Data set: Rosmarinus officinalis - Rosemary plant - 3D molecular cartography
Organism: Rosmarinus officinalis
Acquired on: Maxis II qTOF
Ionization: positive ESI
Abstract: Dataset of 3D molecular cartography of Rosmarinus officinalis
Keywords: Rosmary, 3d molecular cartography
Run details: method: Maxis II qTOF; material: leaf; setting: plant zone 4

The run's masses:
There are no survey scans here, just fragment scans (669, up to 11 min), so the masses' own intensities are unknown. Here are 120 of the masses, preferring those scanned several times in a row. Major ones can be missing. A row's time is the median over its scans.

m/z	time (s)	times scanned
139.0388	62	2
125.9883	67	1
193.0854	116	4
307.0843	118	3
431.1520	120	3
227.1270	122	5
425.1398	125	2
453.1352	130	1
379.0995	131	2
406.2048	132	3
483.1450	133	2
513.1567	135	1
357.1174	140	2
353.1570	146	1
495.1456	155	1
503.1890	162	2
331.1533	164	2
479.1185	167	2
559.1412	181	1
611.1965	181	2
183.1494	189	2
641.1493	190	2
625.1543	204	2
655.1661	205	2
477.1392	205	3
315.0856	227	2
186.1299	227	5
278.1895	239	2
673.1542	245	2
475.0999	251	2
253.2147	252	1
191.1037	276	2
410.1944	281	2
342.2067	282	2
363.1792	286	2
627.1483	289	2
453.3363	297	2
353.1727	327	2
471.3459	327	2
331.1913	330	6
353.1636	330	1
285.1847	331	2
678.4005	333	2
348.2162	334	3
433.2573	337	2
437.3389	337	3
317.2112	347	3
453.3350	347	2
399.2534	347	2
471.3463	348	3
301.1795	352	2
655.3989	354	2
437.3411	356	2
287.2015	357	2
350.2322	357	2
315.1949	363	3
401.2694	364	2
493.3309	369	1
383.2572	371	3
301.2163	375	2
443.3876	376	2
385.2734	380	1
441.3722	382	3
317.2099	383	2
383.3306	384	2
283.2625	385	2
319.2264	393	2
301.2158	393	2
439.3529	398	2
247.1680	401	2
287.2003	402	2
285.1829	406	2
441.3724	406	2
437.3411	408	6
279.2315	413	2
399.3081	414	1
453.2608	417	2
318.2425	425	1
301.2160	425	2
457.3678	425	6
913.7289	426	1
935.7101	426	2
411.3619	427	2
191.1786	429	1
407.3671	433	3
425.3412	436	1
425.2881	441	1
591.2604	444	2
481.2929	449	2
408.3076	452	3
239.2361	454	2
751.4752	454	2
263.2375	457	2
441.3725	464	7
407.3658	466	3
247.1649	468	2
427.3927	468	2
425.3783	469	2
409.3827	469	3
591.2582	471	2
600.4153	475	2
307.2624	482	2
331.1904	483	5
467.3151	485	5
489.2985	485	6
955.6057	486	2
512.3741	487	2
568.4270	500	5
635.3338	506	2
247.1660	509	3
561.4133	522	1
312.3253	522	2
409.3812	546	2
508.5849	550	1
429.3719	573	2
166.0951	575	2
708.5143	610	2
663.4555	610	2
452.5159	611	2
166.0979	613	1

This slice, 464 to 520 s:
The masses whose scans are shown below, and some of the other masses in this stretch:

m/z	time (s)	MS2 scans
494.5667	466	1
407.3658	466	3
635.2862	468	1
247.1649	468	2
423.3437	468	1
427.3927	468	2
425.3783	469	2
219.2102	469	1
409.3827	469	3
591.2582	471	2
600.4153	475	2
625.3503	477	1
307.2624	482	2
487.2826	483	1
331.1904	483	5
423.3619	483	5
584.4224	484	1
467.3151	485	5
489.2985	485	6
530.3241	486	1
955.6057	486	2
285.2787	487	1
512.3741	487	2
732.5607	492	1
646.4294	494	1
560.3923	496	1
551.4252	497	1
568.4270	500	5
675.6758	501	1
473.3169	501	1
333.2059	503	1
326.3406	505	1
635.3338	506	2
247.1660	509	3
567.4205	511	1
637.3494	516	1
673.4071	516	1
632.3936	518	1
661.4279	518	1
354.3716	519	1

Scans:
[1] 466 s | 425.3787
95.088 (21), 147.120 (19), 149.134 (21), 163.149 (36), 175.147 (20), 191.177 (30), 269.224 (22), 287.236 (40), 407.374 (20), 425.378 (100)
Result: Composition C30H49O+; not identified further.

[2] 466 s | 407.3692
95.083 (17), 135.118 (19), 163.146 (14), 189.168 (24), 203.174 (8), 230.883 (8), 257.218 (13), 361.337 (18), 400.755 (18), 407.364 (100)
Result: Best ion formula, uncertain: C30H47+. This ion alone may not settle the call.

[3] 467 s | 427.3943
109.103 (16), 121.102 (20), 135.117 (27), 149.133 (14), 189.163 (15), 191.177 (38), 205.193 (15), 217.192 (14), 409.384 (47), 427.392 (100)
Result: C30H51O+; most likely C30H50O as [M+H]+. No structure assigned.
Assigned peaks:
- 121.102 C9H13+
- 135.117 C10H15+
- 149.133 C11H17+
- 189.163 C14H21+
- 409.384 C30H49+ loss of H2O
- 427.392 C30H51O+ (precursor)

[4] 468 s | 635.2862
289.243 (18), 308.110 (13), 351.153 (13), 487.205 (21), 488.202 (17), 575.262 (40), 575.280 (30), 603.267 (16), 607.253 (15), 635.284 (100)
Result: Precursor loses C2H4 to 607.253, C2H4O2 to 575.262.

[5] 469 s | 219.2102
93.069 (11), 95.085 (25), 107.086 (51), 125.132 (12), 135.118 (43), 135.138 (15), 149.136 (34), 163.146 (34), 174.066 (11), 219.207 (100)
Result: Precursor loses C4H8 to 163.146. By mass alone: 135.118 C10H15+, 125.132 C9H17+, 107.086 C8H11+, 95.085 C7H11+, 93.069 C7H9+.

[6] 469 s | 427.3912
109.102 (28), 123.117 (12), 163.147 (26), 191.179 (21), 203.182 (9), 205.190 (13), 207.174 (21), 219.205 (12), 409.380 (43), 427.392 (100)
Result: Composition C30H51O+; not identified further.
Assigned peaks:
- 109.102 C8H13+
- 123.117 C9H15+
- 163.147 C12H19+
- 191.179 C14H23+
- 207.174 C14H23O+
- 409.380 C30H49+ loss of H2O
- 427.392 C30H51O+ (precursor)
Ranked candidates for C30H50O [M+H]+:
- 0.10 cycloartenol, CC(C)=CCCC(C)C1CCC2(C)C3CCC4C(C)(C)C(O)CCC45CC35CCC12C
- 0.90 none of these

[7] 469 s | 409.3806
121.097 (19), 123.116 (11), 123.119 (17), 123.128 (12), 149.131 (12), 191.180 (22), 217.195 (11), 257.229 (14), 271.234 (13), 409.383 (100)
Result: Best ion formula, uncertain: C30H49+. A better scan would help confirm this.

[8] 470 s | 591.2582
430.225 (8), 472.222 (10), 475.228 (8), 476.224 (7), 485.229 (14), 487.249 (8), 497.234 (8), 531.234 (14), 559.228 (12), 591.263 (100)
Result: Precursor loses C2H4O2 to 531.234.

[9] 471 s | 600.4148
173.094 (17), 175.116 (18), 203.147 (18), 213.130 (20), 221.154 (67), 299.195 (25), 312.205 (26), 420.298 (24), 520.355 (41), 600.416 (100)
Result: Unassigned.

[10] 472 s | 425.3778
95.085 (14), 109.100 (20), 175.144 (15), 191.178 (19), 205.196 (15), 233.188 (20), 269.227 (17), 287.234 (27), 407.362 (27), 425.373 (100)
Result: Unknown.

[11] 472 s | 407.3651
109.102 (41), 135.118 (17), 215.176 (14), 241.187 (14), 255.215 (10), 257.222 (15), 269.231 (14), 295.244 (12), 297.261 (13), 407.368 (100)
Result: By mass alone: 135.118 C10H15+, 109.102 C8H13+.

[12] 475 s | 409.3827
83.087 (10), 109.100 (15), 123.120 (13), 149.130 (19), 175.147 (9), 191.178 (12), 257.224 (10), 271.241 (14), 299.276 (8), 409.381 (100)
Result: Composition C30H49+; not identified further. A better scan would help confirm this.

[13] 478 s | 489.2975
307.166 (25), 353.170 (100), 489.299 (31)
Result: C30H42NaO4+; most likely C30H42O4 as [M+Na]+. No structure assigned. This ion alone may not settle the call.
Assigned peaks:
- 307.166 C19H24NaO2+ loss of C11H18O2
- 353.170 C20H26NaO4+ loss of C10H16
- 489.299 C30H42NaO4+ (precursor)

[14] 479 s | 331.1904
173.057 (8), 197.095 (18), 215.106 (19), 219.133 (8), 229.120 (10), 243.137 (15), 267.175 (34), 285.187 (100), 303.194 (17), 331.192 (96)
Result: [M+H]+ of C20H26O4. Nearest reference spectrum carnosol, CC(C)c1cc2c(c(O)c1O)C13CCCC(C)(C)C1CC2OC3=O; the fit is partial, so an isomer is as likely.
Assigned peaks:
- 197.095 C14H13O+ loss of C6H14O3
- 215.106 C14H15O2+ loss of C6H12O2
- 229.120 C15H17O2+ loss of C5H10O2
- 243.137 C16H19O2+ loss of C4H8O2
- 267.175 C19H23O+ loss of CH2O2 + H2O
- 285.187 C19H25O2+ loss of CH2O2
- 303.194 C19H27O3+ loss of CO
- 331.192 C20H27O4+ (precursor)

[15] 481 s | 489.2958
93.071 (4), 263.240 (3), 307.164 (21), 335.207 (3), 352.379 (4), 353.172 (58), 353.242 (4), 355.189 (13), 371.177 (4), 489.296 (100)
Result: C30H42NaO4+; most likely C30H42O4 as [M+Na]+. No structure assigned. This ion alone may not settle the call.
Assigned peaks:
- 307.164 C19H24NaO2+ loss of C11H18O2
- 353.242 C22H34NaO2+ loss of C8H8O2
- 489.296 C30H42NaO4+ (precursor)

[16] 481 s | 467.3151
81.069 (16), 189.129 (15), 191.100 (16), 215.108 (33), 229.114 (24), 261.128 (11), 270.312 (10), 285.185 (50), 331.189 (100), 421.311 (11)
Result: Appears at about the same time as scan 13, and together they fit one molecule, C30H42O4, as [M+Na]+ there and [M+H]+ here. The ion is then C30H43O4+.
Assigned peaks:
- 81.069 C6H9+
- 215.108 C14H15O2+
- 285.185 C19H25O2+ loss of C11H18O2
- 331.189 C20H27O4+ loss of C10H16
- 421.311 C29H41O2+ loss of CH2O2

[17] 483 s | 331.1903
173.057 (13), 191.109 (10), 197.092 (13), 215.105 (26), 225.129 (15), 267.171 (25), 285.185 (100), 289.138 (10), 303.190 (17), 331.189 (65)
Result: C20H27O4+; most likely C20H26O4 as [M+H]+. No structure assigned. A better scan would help confirm this.
Assigned peaks:
- 215.105 C14H15O2+ loss of C6H12O2
- 225.129 C16H17O+ loss of C4H10O3
- 285.185 C19H25O2+ loss of CH2O2
- 331.189 C20H27O4+ (precursor)
Ranked candidates for C20H26O4 [M+H]+:
- 0.20 Carnosol, CC(C)c1cc2c(c(O)c1O)C13CCCC(C)(C)C1CC2OC3=O
- 0.05 CC(C)c1cc(O)c2c(c1O)C1CC3C(C)(C)CCCC23C(=O)O1
- 0.75 none of these

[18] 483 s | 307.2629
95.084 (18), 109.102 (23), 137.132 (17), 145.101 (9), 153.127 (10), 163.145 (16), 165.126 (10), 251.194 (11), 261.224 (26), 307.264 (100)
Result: Composition C20H35O2+; not identified further.

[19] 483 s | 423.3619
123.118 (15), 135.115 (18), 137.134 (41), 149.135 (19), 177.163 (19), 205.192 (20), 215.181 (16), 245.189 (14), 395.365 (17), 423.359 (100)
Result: Composition C30H47O+; not identified further.

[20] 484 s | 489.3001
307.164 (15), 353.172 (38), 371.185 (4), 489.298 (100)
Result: C30H42NaO4+; most likely C30H42O4 as [M+Na]+. No structure assigned. This ion alone may not settle the call.
Assigned peaks:
- 307.164 C19H24NaO2+ loss of C11H18O2
- 489.298 C30H42NaO4+ (precursor)

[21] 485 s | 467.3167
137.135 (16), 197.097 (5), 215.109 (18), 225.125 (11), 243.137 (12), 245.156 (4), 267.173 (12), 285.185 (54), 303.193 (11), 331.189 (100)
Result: Appears at about the same time as scan 13, and the two masses fit one molecule, C30H42O4, as [M+Na]+ there and [M+H]+ here. That would make the ion C30H43O4+.
Assigned peaks:
- 197.097 C14H13O+
- 243.137 C16H19O2+
- 267.173 C19H23O+
- 285.185 C19H25O2+ loss of C11H18O2
- 303.193 C19H27O3+ loss of C11H16O
- 331.189 C20H27O4+ loss of C10H16

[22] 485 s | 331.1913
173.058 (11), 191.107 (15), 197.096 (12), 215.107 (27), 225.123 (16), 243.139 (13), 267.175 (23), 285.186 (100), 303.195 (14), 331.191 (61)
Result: C20H26O4, seen as [M+H]+. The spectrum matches carnosol, CC(C)c1cc2c(c(O)c1O)C13CCCC(C)(C)C1CC2OC3=O (MSI level 2).
Assigned peaks:
- 173.058 C11H9O2+ loss of C9H18O2
- 191.107 C12H15O2+ loss of C8H12O2
- 197.096 C14H13O+ loss of C6H14O3
- 215.107 C14H15O2+ loss of C6H12O2
- 243.139 C16H19O2+ loss of C4H8O2
- 267.175 C19H23O+ loss of CH2O2 + H2O
- 285.186 C19H25O2+ loss of CH2O2
- 303.195 C19H27O3+ loss of CO
- 331.191 C20H27O4+ (precursor)

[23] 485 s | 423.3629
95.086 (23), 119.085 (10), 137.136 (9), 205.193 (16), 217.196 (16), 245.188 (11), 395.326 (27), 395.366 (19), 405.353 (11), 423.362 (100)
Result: Best ion formula, uncertain: C30H47O+.

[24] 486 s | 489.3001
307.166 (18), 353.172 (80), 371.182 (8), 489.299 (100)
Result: C30H42NaO4+; most likely C30H42O4 as [M+Na]+. No structure assigned. This ion alone may not settle the call.
Assigned peaks:
- 307.166 C19H24NaO2+ loss of C11H18O2
- 489.299 C30H42NaO4+ (precursor)

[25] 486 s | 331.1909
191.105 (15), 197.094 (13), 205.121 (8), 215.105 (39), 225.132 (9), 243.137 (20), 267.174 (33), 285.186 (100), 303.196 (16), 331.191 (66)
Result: Putatively carnosol (C20H26O4, [M+H]+): C12CC3C(C)(C)CCCC3(C(=O)O1)c1c2cc(C(C)C)c(O)c1O Regioisomers cannot be ruled out by MS2.
Assigned peaks:
- 191.105 C12H15O2+ loss of C8H12O2
- 205.121 C13H17O2+ loss of C7H10O2
- 215.105 C14H15O2+ loss of C6H12O2
- 243.137 C16H19O2+ loss of C4H8O2
- 267.174 C19H23O+ loss of CH2O2 + H2O
- 285.186 C19H25O2+ loss of CH2O2
- 303.196 C19H27O3+ loss of CO
- 331.191 C20H27O4+ (precursor)

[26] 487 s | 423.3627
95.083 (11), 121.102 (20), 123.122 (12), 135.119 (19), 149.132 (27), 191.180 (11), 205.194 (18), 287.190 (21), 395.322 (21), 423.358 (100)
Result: Best ion formula, uncertain: C30H47O+.

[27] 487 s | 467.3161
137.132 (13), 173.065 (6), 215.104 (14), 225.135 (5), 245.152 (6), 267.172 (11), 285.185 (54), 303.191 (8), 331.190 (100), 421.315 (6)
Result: Appears at about the same time as scan 13, and the two masses fit one molecule, C30H42O4, as [M+Na]+ there and [M+H]+ here. The ion is then C30H43O4+.
Assigned peaks:
- 137.132 C10H17+
- 245.152 C16H21O2+
- 267.172 C19H23O+
- 285.185 C19H25O2+ loss of C11H18O2
- 331.190 C20H27O4+ loss of C10H16

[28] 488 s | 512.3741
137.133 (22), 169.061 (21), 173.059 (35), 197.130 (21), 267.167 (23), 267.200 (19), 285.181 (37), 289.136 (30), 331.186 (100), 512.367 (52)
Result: Ranked ion formulas (unconfirmed): C25H55NO7P+, score 0.08. By mass alone: 137.133 C10H17+.

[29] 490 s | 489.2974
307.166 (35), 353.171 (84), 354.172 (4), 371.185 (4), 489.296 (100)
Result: C30H42NaO4+; most likely C30H42O4 as [M+Na]+. No structure assigned. This ion alone may not settle the call.
Assigned peaks:
- 307.166 C19H24NaO2+ loss of C11H18O2
- 353.171 C20H26NaO4+ loss of C10H16
- 489.296 C30H42NaO4+ (precursor)

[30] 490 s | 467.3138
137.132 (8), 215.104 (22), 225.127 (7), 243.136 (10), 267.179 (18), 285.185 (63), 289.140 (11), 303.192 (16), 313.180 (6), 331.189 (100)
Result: This mass peaks at the same time as that of scan 13, and together they fit one molecule, C30H42O4, as [M+Na]+ there and [M+H]+ here. So this ion is probably C30H43O4+.
Assigned peaks:
- 137.132 C10H17+
- 225.127 C16H17O+
- 243.136 C16H19O2+
- 285.185 C19H25O2+ loss of C11H18O2
- 313.180 C20H25O3+ loss of C10H18O
- 331.189 C20H27O4+ loss of C10H16

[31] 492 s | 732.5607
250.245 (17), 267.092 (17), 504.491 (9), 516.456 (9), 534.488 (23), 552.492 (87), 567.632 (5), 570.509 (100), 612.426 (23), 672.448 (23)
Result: C40H78NO10+; most likely C40H77NO10 as [M+H]+. No structure assigned.
Assigned peaks:
- 534.488 C34H64NO3+ loss of C6H14O7
- 570.509 C34H68NO5+ loss of C6H10O5

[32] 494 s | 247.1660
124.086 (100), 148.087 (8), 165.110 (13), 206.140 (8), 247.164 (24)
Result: Best ion formula, uncertain: C12H19N6+.
Assigned peaks:
- 124.086 C6H10N3+ loss of C6H9N3
- 148.087 C8H10N3+ loss of C4H9N3
- 206.140 C10H16N5+ loss of C2H3N
- 247.164 C12H19N6+ (precursor)

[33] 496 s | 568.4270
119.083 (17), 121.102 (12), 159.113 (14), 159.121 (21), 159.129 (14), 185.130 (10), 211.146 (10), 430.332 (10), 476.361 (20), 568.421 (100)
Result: By mass alone: 121.102 C9H13+.

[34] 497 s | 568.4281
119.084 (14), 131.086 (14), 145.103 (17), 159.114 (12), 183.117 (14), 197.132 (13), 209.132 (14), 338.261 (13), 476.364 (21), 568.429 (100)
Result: By mass alone: 131.086 C10H11+.

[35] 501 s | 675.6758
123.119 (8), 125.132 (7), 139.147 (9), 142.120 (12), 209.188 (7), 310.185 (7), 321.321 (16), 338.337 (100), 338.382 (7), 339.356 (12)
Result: Best ion formula, uncertain: C44H87N2O2+. This ion alone may not settle the call. Much of the strong signal is not assigned to this ion.

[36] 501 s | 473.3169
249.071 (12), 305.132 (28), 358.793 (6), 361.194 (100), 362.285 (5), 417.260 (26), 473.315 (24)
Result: Best ion formula, uncertain: C29H46O3P+. A better scan would help confirm this.
Assigned peaks:
- 361.194 C21H30O3P+ loss of C8H16
- 473.315 C29H46O3P+ (precursor)
Ranked candidates for C29H45O3P [M+H]+:
- 0.20 CC(C)(C)c1ccc(OP(C)(=O)Oc2ccc(C(C)(C)C)cc2C(C)(C)C)c(C(C)(C)C)c1
- 0.07 bis(2,4-ditert-butylphenyl) methyl phosphite, COP(Oc1ccc(C(C)(C)C)cc1C(C)(C)C)Oc1ccc(C(C)(C)C)cc1C(C)(C)C
- 0.03 Cc1cc(C(C)(C)C)c(OP(O)Oc2ccc(C(C)(C)C)cc2C(C)(C)C)c(C(C)(C)C)c1
- 0.70 none of these

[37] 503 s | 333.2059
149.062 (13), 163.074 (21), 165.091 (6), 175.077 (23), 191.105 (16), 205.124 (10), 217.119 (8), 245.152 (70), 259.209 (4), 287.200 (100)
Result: C20H29O4+; most likely C20H28O4 as [M+H]+. No structure assigned. A better scan would help confirm this.
Assigned peaks:
- 165.091 C10H13O2+ loss of C10H16O2
- 191.105 C12H15O2+ loss of C8H14O2
- 245.152 C16H21O2+ loss of C4H8O2
- 287.200 C19H27O2+ loss of CH2O2
Ranked candidates for C20H28O4 [M+H]+:
- 0.27 Carnosic acid, CC(C)c1cc2c(c(O)c1O)C1(C(=O)O)CCCC(C)(C)C1CC2
- 0.73 none of these

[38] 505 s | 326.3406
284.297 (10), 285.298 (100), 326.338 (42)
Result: Composition C21H44NO+; not identified further. A better scan would help confirm this. Much of the strong signal is not assigned to this ion.

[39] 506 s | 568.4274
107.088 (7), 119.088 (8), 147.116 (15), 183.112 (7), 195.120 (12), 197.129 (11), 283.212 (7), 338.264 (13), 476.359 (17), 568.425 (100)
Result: Unknown.

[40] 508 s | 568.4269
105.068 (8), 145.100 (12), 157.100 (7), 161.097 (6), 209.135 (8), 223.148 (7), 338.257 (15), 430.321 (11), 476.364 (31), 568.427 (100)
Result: Unassigned.

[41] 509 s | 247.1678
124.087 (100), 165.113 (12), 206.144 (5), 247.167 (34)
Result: Best ion formula, uncertain: C12H19N6+.
Assigned peaks:
- 124.087 C6H10N3+ loss of C6H9N3
- 165.113 C8H13N4+ loss of C4H6N2
- 247.167 C12H19N6+ (precursor)

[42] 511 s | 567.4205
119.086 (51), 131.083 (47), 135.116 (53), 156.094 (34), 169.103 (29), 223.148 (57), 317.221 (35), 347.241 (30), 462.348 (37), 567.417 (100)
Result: By mass alone: 119.086 C9H11+.

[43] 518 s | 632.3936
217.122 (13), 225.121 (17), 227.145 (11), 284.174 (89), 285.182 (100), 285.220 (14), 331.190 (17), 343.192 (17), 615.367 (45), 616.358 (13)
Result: Ranked ion formulas (unconfirmed): C31H58N3O8S+, score 0.15. Precursor loses NH3 to 615.367.

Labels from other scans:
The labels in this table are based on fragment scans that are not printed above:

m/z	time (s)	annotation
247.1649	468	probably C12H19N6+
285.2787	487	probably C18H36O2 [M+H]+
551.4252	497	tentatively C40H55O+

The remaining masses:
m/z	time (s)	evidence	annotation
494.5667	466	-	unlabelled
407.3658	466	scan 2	tentatively C30H47+
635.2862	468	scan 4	unlabelled
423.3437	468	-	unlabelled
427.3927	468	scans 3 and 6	probably C30H50O [M+H]+
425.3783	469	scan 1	probably C30H49O+
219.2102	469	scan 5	unlabelled
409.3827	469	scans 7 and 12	tentatively C30H49+
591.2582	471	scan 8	unlabelled
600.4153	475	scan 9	unlabelled
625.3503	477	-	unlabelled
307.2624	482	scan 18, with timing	probably C20H35O2+, though it may just be [M+Na]+ of the molecule that gives 285.2787 (C18H36O2)
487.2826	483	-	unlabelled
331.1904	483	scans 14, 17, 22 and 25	putatively carnosol, C20H26O4 [M+H]+
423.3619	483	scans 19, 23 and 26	probably C30H47O+
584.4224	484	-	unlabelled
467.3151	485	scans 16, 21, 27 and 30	probably C30H42O4 [M+H]+
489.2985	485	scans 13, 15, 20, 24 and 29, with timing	probably [M+Na]+ of the molecule that gives 467.3151 (C30H42O4)
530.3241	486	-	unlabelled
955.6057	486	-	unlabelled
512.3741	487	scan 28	unlabelled
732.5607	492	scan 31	probably C40H77NO10 [M+H]+
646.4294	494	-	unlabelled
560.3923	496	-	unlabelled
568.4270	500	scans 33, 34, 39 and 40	unlabelled
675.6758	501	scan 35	tentatively C44H87N2O2+ (the spectrum may be mixed)
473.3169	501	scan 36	tentatively C29H46O3P+
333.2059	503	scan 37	probably C20H28O4 [M+H]+
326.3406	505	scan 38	probably C21H44NO+ (the spectrum may be mixed)
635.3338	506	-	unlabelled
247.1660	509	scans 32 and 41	tentatively C12H19N6+
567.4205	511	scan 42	unlabelled
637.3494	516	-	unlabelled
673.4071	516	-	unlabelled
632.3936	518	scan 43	unlabelled
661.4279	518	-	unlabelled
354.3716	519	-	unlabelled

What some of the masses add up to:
- At 485 s, 2 masses probably come from one molecule, C30H42O4: 467.3151 [M+H]+ and 489.2985 [M+Na]+.